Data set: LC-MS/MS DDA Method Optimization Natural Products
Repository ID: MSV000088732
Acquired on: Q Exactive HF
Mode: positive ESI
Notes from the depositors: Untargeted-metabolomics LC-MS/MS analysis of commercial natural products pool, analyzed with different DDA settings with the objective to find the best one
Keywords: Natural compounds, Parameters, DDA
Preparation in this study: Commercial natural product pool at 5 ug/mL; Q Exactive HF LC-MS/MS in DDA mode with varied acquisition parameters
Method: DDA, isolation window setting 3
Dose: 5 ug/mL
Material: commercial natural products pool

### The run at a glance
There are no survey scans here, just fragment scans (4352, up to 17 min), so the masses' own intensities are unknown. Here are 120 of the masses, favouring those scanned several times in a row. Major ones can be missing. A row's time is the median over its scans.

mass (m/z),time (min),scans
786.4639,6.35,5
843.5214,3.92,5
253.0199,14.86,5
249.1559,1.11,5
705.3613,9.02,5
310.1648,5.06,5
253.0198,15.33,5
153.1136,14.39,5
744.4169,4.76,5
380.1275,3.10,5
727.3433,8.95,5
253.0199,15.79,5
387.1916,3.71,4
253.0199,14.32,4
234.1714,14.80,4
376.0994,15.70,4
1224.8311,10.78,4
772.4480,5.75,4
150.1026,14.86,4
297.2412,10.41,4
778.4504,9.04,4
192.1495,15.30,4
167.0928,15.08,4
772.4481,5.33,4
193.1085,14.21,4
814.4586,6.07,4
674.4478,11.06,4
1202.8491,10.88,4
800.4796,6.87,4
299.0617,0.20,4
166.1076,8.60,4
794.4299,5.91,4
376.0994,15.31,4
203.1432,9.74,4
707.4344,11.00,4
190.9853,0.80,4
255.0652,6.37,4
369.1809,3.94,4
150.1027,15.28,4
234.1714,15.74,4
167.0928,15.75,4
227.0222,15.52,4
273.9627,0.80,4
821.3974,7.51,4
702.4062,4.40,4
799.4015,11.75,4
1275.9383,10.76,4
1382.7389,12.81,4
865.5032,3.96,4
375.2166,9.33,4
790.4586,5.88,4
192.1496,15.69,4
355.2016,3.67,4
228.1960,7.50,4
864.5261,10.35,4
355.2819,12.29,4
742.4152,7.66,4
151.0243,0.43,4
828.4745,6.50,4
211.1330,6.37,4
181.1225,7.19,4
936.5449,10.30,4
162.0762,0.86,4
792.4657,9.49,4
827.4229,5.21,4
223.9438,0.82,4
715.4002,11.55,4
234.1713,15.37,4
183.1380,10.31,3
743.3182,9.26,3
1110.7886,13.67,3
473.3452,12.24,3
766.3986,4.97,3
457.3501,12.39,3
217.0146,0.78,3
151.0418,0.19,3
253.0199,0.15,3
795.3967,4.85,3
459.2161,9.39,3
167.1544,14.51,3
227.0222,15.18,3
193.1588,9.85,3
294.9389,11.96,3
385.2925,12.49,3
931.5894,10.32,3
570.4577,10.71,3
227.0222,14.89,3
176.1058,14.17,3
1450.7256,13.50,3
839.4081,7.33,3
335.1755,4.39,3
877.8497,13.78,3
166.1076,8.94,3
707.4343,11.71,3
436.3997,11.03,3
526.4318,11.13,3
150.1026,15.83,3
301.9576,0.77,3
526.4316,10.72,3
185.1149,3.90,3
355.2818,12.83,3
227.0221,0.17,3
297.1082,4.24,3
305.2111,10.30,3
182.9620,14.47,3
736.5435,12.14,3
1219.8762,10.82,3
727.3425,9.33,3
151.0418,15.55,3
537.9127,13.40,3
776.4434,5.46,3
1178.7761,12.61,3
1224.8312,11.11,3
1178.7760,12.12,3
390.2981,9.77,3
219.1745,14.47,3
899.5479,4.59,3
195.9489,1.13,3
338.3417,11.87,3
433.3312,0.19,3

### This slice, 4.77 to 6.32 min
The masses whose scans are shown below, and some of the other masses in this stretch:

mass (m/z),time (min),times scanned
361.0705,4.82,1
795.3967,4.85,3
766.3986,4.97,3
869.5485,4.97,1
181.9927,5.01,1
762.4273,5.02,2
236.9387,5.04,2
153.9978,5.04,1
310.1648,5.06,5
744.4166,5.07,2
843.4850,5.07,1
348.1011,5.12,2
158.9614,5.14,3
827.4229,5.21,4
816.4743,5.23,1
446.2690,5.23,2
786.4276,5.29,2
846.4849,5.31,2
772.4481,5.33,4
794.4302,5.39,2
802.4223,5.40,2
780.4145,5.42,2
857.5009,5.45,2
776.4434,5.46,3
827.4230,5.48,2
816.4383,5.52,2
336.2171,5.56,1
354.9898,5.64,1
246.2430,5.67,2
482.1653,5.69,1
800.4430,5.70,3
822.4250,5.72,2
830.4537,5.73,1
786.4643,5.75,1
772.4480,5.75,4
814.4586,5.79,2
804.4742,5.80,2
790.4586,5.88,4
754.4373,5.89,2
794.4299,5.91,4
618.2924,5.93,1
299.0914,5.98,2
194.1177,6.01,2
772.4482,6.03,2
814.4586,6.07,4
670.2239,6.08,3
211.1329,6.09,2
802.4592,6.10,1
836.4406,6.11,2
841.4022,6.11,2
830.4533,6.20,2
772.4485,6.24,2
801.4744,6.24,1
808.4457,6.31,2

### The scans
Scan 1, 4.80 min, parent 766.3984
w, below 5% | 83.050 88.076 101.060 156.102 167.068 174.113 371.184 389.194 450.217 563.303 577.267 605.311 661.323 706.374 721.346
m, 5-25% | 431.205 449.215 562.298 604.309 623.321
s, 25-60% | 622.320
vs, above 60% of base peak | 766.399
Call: Tentatively COC1C(OC(C)=O)CC(=O)OC(C)CC=CC=CC(O)C(C)CC(CC=O)C1OC1OC(C)C(OC2CC(C)(O)C(O)C(C)O2)C(N(C)C)C1O or a related isomer (C37H61NO14, [M+Na]+). Class: Organooxygen compounds.
Structure candidates for C37H61NO14 [M+Na]+, most likely first: COC1C(OC(C)=O)CC(=O)OC(C)CC=CC=CC(O)C(C)CC(CC=O)C1OC1OC(C)C(OC2CC(C)(O)C(O)C(C)O2)C(N(C)C)C1O (0.43); COC1C(O)CC(=O)OC(C)CC=CC=CC(OC(C)=O)C(C)CC(CC=O)C1OC1OC(C)C(OC2CC(C)(O)C(O)C(C)O2)C(N(C)C)C1O (0.16); COC1C(OC(C)=O)CC(=O)OC(C)CC=CC=CC(O)C(C)CC(C(C)=O)C1OC1OC(C)C(OC2CC(C)(O)C(O)C(C)O2)C(N(C)C)C1O (0.03); none of these (0.38)

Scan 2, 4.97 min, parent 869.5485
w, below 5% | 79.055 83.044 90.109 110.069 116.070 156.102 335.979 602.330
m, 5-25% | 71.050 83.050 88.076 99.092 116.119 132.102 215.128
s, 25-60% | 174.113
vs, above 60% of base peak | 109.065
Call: Low-mass fragments fit 174.113 C8H16NO3+, 109.065 C7H9O+, 99.092 C5H11N2+, 88.076 C4H10NO+, 83.050 C5H7O+.

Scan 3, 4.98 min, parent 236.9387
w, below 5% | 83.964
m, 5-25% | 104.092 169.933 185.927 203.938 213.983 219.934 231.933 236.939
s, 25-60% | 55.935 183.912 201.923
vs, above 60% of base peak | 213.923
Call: Likely inorganic or metal-containing ion.

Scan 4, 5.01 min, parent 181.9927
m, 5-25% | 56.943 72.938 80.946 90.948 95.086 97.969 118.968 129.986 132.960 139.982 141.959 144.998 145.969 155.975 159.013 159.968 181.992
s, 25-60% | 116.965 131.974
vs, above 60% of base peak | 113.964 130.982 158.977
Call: Likely inorganic or metal-containing ion.

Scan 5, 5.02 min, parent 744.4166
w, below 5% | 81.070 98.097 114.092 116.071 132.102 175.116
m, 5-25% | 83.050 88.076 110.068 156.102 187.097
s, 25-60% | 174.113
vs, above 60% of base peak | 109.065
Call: [M+H]+ of C37H61NO14; best candidate, uncertain: Leucomycin A9, COC1C(O)CC(=O)OC(C)CC=CC=CC(O)C(C)CC(CC=O)C1OC1OC(C)C(OC2CC(C)(O)C(OC(C)=O)C(C)O2)C(N(C)C)C1O. Class: Organooxygen compounds.
Structure candidates for C37H61NO14 [M+H]+, most likely first: Leucomycin A9, COC1C(O)CC(=O)OC(C)CC=CC=CC(O)C(C)CC(CC=O)C1OC1OC(C)C(OC2CC(C)(O)C(OC(C)=O)C(C)O2)C(N(C)C)C1O (0.69); COC1C(OC(C)=O)CC(=O)OC(C)CC=CC=CC(O)C(C)CC(CC=O)C1OC1OC(C)C(OC2CC(C)(O)C(O)C(C)O2)C(N(C)C)C1O (0.04); none of these (0.27)

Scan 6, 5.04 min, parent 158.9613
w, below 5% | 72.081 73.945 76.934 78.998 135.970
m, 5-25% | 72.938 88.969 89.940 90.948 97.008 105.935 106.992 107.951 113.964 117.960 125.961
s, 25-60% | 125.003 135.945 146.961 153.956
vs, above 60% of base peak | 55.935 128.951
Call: Likely salt cluster ion.

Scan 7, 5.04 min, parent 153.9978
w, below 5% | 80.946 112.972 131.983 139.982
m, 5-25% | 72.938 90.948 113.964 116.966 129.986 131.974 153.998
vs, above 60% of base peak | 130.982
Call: Likely inorganic or metal-containing ion.

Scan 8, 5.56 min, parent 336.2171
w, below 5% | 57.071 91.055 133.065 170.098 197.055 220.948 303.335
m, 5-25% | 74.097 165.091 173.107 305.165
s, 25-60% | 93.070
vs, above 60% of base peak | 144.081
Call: Best ion formula, uncertain: C19H30NO4+.
Structure candidates for C19H29NO4 [M+H]+, most likely first: C10:0 N-Acyl Tyrosine, CCCCCCCCCC(=O)NC(Cc1ccc(O)cc1)C(=O)O (0.12); none of these (0.88)

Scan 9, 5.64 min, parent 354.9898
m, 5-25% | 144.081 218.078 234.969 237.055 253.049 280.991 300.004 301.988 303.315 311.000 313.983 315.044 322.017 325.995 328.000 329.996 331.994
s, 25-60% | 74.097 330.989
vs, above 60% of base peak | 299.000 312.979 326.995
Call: Mass differences fit CO to 326.995, C2H2O to 312.979, CO2 to 311.000. Low-mass fragments fit 74.097 C4H12N+.

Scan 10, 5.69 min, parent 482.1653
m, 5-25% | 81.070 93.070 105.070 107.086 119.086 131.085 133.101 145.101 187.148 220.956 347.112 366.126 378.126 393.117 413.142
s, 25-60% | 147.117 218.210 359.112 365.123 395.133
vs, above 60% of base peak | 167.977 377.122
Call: Low-mass fragments fit 147.117 C11H15+, 145.101 C11H13+, 133.101 C10H13+, 105.070 C8H9+, 93.070 C7H9+.

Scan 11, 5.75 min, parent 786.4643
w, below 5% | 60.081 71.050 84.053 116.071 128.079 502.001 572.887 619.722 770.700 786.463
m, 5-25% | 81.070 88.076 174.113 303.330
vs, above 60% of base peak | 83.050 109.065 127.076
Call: [M+H]+ of C40H67NO14; probably Turimycin H-5, COC1C(O)CC(=O)OC(C)CC=CC=CC(O)C(C)CC(CC=O)C1OC1OC(C)C(OC2CC(C)(O)C(OC(=O)CC(C)C)C(C)O2)C(N(C)C)C1O or a near isomer.

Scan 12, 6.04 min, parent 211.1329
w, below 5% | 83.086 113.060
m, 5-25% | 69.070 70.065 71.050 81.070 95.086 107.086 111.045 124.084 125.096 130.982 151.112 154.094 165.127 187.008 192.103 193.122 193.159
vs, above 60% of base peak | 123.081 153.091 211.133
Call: The ion is C12H19O3+.

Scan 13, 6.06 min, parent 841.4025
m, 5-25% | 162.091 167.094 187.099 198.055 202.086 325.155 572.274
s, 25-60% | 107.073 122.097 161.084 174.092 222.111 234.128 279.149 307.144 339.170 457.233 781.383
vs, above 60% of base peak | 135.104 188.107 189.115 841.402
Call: Mass differences fit C2H4O2 to 781.383. Ion C46H57N4O11+, likely [M+H]+ of C46H56N4O11; structure open.
Structure candidates for C46H56N4O11 [M+H]+, most likely first: CCC(=O)C(O)C1CN(C=O)CCc2c([nH]c3ccccc23)C(C(=O)OC)(c2cc3c(cc2OC)N(C)C2C(O)(C(=O)OC)C(OC(C)=O)C4(CC)C=CCN5CCC32C54)C1 (0.14); CCC1(O)CC2CC(C(=O)OC)(c3cc4c(cc3OC)N(C=O)C3C(O)(C(=O)OC)C(OC(C)=O)C5(CC)C=CCN6CCC43C65)c3[nH]c4ccccc4c3CC[N+]([O-])(C2)C1 (0.06); CCC1(O)CN2CCc3c([nH]c4ccccc34)C(C(=O)OC)(c3cc4c(cc3OC)N(C)C3C(O)(C(=O)OC)C(OC(C)=O)C5(CC)C=CCN6CCC43C65)CC(C2=O)C1O (0.05); none of these (0.75)

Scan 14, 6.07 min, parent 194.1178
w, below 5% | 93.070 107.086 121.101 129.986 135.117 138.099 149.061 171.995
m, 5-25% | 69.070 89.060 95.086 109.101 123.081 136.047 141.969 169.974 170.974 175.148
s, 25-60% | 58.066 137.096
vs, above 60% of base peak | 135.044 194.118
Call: The ion is C11H16NO2+.
Structure candidates, most likely first: (3-carboxyphenyl)methyl-trimethylazanium, C[N+](C)(C)Cc1cccc(C(=O)O)c1 as [M]+ (0.21); 1,3-Benzodioxolylbutanamine, CCC(N)Cc1ccc2c(c1)OCO2 as [M+H]+ (0.16); (4-carboxyphenyl)methyl-trimethylazanium, C[N+](C)(C)Cc1ccc(C(=O)O)cc1 as [M]+ (0.08); none of these (0.55)

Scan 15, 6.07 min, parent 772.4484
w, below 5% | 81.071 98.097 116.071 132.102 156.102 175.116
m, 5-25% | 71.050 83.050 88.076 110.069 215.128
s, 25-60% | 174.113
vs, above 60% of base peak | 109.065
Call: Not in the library, but it fragments like Turimycin H-5 (COC1C(O)CC(=O)OC(C)CC=CC=CC(O)C(C)CC(CC=O)C1OC1OC(C)C(OC2CC(C)(O)C(OC(=O)CC(C)C)C(C)O2)C(N(C)C)C1O) offset by -14.0157 = -CH2. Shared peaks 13, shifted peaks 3. That gives C39H65NO14 ([M+H]+). Suggests one CH2 fewer (demethylated form or lower homolog).

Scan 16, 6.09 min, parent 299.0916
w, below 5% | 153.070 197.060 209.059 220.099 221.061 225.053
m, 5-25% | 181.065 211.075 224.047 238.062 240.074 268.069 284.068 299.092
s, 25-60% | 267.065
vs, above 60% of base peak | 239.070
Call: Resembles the [M+H]+ spectrum of 3,4,6-trimethoxyphenanthrene-2,7-diol (COc1cc2c(ccc3cc(O)c(OC)c(OC)c32)cc1O, m/z 301.1071); the precursor differs by -H2. (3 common, 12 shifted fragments) So [M+H]+ of C17H14O5. The formula is firmer than the structure.

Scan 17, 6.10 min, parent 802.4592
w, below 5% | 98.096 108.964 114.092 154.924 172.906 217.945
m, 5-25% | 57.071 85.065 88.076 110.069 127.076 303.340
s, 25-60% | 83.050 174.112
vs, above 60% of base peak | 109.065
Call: Tentatively COC1C(OC(C)=O)CC(=O)OC(C)CC=CC(O)C(C)CC(CC=O)C1OC1OC(C)C(OC2CC(C)(O)C(OC(=O)CC(C)C)C(C)O2)C(N(C)C)C1O or a related isomer (C40H67NO15, [M+H]+). Class: Carboxylic acids and derivatives.
Structure candidates for C40H67NO15 [M+H]+, most likely first: COC1C(OC(C)=O)CC(=O)OC(C)CC=CC(O)C(C)CC(CC=O)C1OC1OC(C)C(OC2CC(C)(O)C(OC(=O)CC(C)C)C(C)O2)C(N(C)C)C1O (0.14); CCC(=O)OC1CC(=O)OC(C)CC=CC=CC(O)C(C)CC(CCO)C(OC2OC(C)C(OC3CC(C)(O)C(OC(C)=O)C(C)O3)C(N(C)C)C2O)C1OC (in silico) (0.11); none of these (0.75)

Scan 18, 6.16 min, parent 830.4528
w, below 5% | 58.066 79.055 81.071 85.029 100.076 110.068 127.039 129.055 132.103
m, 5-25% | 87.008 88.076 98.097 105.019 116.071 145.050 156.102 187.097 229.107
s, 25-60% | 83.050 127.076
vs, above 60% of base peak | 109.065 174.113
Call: The ion is C41H68NO16+.

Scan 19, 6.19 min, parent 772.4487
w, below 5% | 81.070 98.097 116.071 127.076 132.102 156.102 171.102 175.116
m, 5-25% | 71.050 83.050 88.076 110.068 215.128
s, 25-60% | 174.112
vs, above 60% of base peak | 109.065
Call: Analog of Turimycin H-5 (COC1C(O)CC(=O)OC(C)CC=CC=CC(O)C(C)CC(CC=O)C1OC1OC(C)C(OC2CC(C)(O)C(OC(=O)CC(C)C)C(C)O2)C(N(C)C)C1O); mass difference -14.0157, -CH2. 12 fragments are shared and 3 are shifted. Likely C39H65NO14, observed as [M+H]+. Reads as one CH2 fewer (demethylated form or lower homolog).

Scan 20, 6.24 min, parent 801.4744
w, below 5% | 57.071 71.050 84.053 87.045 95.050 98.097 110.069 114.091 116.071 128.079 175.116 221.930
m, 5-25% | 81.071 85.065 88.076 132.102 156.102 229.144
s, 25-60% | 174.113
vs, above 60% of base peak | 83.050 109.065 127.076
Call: Niddamycin B, COC1C(O)CC(=O)OC(C)CC=CC=CC(=O)C(C)CC(CC=O)C1OC1OC(C)C(OC2CC(C)(O)C(OC(=O)CC(C)C)C(C)O2)C(N(C)C)C1O or a close isomer (C40H65NO14, [M+NH4]+).
Structure candidates for C40H65NO14 [M+NH4]+, most likely first: Niddamycin B, COC1C(O)CC(=O)OC(C)CC=CC=CC(=O)C(C)CC(CC=O)C1OC1OC(C)C(OC2CC(C)(O)C(OC(=O)CC(C)C)C(C)O2)C(N(C)C)C1O (0.29); none of these (0.71)

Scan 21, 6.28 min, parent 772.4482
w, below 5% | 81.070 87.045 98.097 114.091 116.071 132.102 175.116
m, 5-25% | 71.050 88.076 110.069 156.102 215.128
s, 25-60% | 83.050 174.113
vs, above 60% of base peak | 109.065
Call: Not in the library, but it fragments like Turimycin H-5 (COC1C(O)CC(=O)OC(C)CC=CC=CC(O)C(C)CC(CC=O)C1OC1OC(C)C(OC2CC(C)(O)C(OC(=O)CC(C)C)C(C)O2)C(N(C)C)C1O) offset by -14.0157 = -CH2. (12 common, 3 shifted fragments) Ion C39H66NO14+, neutral C39H65NO14. Most simply one CH2 fewer (demethylated form or lower homolog), position undetermined.

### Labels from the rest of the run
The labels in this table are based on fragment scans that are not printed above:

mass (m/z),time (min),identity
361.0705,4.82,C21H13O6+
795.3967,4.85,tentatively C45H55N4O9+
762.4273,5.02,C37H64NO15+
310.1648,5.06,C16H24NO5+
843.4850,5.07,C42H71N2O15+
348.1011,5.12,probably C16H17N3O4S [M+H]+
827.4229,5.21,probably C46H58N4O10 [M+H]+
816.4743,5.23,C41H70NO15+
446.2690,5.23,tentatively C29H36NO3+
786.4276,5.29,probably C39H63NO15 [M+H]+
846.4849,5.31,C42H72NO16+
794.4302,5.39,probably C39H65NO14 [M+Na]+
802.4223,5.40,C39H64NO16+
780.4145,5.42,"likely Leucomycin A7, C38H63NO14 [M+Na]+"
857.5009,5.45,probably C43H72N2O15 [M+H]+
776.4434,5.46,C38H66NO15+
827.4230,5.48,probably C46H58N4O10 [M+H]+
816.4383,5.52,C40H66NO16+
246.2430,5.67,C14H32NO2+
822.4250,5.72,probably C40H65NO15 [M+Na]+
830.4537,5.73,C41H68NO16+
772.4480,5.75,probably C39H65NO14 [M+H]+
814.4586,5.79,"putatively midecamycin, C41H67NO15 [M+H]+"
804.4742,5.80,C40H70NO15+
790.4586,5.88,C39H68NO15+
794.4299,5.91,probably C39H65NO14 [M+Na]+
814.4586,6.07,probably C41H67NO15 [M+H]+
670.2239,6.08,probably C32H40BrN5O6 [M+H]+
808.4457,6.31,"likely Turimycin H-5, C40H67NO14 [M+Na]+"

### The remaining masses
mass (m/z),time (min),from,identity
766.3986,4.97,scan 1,"tentatively COC1C(OC(C)=O)CC(=O)OC(C)CC=CC=CC(O)C(C)CC(CC=O)C1OC1OC(C)C(OC2CC(C)(O)C(O)C(C)O2)C(N(C)C)C1O or an isomer, C37H61NO14 [M+Na]+"
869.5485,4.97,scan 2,unassigned
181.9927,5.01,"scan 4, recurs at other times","probably an inorganic or metal-containing ion (perhaps background, or a peak's tail)"
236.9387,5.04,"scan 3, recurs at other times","probably an inorganic or metal-containing ion (perhaps background, or a peak's tail)"
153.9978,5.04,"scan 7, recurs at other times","probably an inorganic or metal-containing ion (perhaps background, or a peak's tail)"
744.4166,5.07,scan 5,"tentatively Leucomycin A9, C37H61NO14 [M+H]+"
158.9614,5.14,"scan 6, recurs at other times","probably a salt cluster ion (perhaps background, or a peak's tail)"
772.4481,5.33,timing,probably [M+H]+ of the molecule that gives 794.4302 (C39H65NO14)
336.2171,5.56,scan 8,tentatively C19H30NO4+
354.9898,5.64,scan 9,unassigned
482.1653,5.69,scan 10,unassigned
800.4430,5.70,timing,probably [M+H]+ of the molecule that gives 822.4250 (C40H65NO15)
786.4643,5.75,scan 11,"likely Turimycin H-5 or an isomer, C40H67NO14 [M+H]+"
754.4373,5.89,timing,probably [M+H-H2O]+ of the molecule that gives 794.4299 (C39H65NO14)
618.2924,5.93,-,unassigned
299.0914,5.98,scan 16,probably C17H14O5 [M+H]+
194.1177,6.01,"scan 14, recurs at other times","C11H16NO2+ (perhaps background, or a peak's tail)"
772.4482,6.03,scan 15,probably C39H65NO14 [M+H]+
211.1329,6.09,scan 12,C12H19O3+
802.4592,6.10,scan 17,"tentatively COC1C(OC(C)=O)CC(=O)OC(C)CC=CC(O)C(C)CC(CC=O)C1OC1OC(C)C(OC2CC(C)(O)C(OC(=O)CC(C)C)C(C)O2)C(N(C)C)C1O or an isomer, C40H67NO15 [M+H]+"
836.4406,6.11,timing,probably [M+Na]+ of the molecule that gives 814.4586 (C41H67NO15)
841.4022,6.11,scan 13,probably C46H56N4O11 [M+H]+
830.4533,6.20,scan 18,C41H68NO16+
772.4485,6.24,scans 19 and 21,probably C39H65NO14 [M+H]+
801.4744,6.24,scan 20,"Niddamycin B or an isomer, C40H65NO14 [M+NH4]+"

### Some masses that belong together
- At 5.39 min, 2 masses probably come from one molecule, C39H65NO14: 794.4302 [M+Na]+ and 772.4481 [M+H]+.
- At 5.72 min, 2 masses probably come from one molecule, C40H65NO15: 822.4250 [M+Na]+ and 800.4430 [M+H]+.
- At 5.91 min, 2 masses probably come from one molecule, C39H65NO14: 794.4299 [M+Na]+ and 754.4373 [M+H-H2O]+.
- At 6.07 min, 2 masses probably come from one molecule, C41H67NO15: 814.4586 [M+H]+ and 836.4406 [M+Na]+.